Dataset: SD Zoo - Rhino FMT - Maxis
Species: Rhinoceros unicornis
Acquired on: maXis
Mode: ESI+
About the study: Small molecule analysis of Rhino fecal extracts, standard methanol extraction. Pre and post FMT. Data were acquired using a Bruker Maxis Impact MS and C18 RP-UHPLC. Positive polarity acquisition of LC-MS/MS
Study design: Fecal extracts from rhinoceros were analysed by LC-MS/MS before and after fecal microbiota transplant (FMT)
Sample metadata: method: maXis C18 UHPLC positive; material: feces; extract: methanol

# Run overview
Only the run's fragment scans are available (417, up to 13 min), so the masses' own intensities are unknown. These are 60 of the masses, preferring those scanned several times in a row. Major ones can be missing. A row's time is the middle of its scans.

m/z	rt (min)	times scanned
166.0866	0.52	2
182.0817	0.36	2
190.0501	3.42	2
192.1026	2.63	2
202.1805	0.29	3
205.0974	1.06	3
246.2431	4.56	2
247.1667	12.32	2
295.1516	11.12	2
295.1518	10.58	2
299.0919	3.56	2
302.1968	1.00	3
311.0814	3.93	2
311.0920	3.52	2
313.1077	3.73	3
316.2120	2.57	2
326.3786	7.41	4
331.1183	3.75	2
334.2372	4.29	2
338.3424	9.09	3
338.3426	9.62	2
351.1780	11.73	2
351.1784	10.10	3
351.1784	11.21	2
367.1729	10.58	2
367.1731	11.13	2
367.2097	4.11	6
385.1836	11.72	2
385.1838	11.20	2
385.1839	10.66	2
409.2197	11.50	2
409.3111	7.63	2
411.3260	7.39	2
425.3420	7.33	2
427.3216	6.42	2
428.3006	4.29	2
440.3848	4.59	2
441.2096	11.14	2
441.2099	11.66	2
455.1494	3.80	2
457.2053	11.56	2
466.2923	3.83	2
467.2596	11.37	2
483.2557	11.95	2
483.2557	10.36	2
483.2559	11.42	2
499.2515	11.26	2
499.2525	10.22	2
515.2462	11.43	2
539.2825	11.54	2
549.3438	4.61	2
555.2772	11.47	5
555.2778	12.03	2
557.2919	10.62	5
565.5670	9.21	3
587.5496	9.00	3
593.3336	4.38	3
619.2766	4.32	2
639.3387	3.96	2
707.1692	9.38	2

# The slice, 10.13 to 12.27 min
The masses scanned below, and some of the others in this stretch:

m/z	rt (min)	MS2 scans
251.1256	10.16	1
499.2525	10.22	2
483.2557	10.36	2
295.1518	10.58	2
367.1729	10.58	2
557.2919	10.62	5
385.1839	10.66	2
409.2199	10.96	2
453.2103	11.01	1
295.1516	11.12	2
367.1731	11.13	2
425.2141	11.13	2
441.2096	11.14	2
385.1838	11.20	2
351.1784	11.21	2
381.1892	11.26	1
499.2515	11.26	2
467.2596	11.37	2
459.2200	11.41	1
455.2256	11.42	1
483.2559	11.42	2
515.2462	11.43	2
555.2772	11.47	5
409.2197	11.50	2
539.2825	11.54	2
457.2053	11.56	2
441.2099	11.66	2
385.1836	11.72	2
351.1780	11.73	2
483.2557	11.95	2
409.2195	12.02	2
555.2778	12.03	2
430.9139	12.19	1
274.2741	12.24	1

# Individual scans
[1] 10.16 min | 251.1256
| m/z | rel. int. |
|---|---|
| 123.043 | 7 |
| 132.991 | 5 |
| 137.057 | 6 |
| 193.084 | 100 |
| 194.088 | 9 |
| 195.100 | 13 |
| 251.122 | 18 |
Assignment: Ion C12H20NaO4+, likely [M+Na]+ of C12H20O4; structure open.
Peak assignments: 137.057 C6H10NaO2+; 193.084 C9H14NaO3+; 195.100 C9H16NaO3+

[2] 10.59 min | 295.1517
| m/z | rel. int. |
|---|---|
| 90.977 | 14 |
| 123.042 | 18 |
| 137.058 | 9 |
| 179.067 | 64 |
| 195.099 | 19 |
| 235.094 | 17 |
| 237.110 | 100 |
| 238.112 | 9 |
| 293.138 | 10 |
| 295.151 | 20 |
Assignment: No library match. No formula scored well.

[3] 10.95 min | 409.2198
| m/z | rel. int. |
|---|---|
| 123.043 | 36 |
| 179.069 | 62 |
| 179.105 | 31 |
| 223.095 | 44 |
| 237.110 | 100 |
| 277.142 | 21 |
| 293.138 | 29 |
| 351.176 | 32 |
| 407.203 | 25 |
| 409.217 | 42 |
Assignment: Tentative composition C20H34NaO7+. A better scan would help confirm this.
Peak assignments: 179.069 C8H12NaO3+; 179.105 C9H16NaO2+; 223.095 C10H16NaO4+; 277.142 C14H22NaO4+; 293.138 C14H22NaO5+

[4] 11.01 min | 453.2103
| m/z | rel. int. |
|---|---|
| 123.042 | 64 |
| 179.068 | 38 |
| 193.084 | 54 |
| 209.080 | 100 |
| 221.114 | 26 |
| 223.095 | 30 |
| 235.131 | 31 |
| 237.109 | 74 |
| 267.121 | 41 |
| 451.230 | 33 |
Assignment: Ion C21H34NaO9+, likely [M+Na]+ of C21H34O9; structure open.
Peak assignments: 179.068 C8H12NaO3+; 193.084 C9H14NaO3+; 209.080 C9H14NaO4+; 223.095 C10H16NaO4+; 235.131 C12H20NaO3+; 267.121 C12H20NaO5+

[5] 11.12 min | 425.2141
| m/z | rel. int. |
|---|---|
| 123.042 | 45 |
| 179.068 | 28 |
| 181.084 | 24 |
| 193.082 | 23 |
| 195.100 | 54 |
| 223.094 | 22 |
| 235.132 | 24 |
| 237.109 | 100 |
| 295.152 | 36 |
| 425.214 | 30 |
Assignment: Ion C20H34NaO8+, likely [M+Na]+ of C20H34O8; structure open.
Peak assignments: 181.084 C8H14NaO3+; 195.100 C9H16NaO3+; 223.094 C10H16NaO4+; 235.132 C12H20NaO3+; 295.152 C14H24NaO5+; 425.214 C20H34NaO8+ precursor

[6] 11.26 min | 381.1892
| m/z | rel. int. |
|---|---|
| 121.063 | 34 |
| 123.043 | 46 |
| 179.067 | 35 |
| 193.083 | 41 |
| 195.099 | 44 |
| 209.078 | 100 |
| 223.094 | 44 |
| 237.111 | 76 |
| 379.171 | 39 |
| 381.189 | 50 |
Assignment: Ion C18H30NaO7+, likely [M+Na]+ of C18H30O7; structure open. A better scan would help confirm this.
Peak assignments: 121.063 C6H10NaO+; 195.099 C9H16NaO3+; 209.078 C9H14NaO4+; 381.189 C18H30NaO7+ precursor

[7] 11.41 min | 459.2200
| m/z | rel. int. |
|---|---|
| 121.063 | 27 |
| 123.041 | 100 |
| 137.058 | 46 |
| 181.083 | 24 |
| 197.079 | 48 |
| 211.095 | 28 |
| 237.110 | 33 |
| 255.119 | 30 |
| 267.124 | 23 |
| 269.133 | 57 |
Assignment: Tentative composition C20H36NaO10+. Another ion of the same compound would help confirm this.
Peak assignments: 121.063 C6H10NaO+; 137.058 C6H10NaO2+; 181.083 C8H14NaO3+; 197.079 C8H14NaO4+; 211.095 C9H16NaO4+

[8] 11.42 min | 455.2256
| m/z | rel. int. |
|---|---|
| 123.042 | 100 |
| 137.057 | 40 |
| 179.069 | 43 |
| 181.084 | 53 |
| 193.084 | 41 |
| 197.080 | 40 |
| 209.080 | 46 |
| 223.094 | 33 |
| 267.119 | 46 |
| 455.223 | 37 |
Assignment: Ion C21H36NaO9+, likely [M+Na]+ of C21H36O9; structure open. A better scan would help confirm this.
Peak assignments: 137.057 C6H10NaO2+; 179.069 C8H12NaO3+; 181.084 C8H14NaO3+; 193.084 C9H14NaO3+; 197.080 C8H14NaO4+; 209.080 C9H14NaO4+; 223.094 C10H16NaO4+; 455.223 C21H36NaO9+ precursor

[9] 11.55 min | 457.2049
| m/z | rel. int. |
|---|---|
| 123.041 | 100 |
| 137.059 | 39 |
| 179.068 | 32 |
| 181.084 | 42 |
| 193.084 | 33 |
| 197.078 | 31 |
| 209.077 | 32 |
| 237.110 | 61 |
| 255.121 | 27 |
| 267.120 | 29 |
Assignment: Ion C20H34NaO10+, likely [M+Na]+ of C20H34O10; structure open. A better scan would help confirm this.
Peak assignments: 137.059 C6H10NaO2+; 181.084 C8H14NaO3+; 193.084 C9H14NaO3+; 255.121 C11H20NaO5+; 267.120 C12H20NaO5+

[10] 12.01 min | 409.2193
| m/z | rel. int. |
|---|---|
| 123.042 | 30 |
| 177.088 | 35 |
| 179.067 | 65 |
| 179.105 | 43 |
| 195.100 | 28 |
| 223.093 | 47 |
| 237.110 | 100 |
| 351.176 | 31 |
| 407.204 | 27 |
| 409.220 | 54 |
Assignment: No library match. No formula scored well.

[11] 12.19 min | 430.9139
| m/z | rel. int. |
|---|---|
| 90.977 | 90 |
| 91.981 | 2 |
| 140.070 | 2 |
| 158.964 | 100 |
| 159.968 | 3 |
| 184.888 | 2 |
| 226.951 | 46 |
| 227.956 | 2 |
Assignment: Likely salt cluster ion.

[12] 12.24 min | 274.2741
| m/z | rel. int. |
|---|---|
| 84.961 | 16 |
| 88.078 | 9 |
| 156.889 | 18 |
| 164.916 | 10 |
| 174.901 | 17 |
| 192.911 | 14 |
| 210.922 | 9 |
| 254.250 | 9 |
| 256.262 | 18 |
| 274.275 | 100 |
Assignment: The ion is C16H36NO2+. A better scan would help confirm this.

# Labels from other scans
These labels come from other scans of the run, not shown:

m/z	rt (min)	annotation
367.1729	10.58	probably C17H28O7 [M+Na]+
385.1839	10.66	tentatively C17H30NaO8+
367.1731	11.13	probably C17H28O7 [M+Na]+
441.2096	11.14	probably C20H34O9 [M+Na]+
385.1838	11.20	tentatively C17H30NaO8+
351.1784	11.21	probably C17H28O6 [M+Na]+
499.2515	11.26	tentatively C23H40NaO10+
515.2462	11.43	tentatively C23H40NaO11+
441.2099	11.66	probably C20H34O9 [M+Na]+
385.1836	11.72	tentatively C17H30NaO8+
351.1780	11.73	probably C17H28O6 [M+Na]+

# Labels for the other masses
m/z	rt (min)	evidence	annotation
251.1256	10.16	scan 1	probably C12H20O4 [M+Na]+
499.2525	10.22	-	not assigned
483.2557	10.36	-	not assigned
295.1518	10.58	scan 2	not assigned
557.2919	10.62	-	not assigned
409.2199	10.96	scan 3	tentatively C20H34NaO7+
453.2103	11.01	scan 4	probably C21H34O9 [M+Na]+
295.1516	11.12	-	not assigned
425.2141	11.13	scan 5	probably C20H34O8 [M+Na]+
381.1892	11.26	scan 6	probably C18H30O7 [M+Na]+
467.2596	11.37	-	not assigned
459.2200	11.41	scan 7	tentatively C20H36NaO10+
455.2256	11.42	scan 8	probably C21H36O9 [M+Na]+
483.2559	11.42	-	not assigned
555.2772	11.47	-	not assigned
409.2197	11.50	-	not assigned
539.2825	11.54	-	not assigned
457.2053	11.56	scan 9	probably C20H34O10 [M+Na]+
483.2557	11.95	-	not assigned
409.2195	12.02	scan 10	not assigned
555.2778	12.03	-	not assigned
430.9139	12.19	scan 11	probably a salt cluster ion
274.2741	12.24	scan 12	probably C16H36NO2+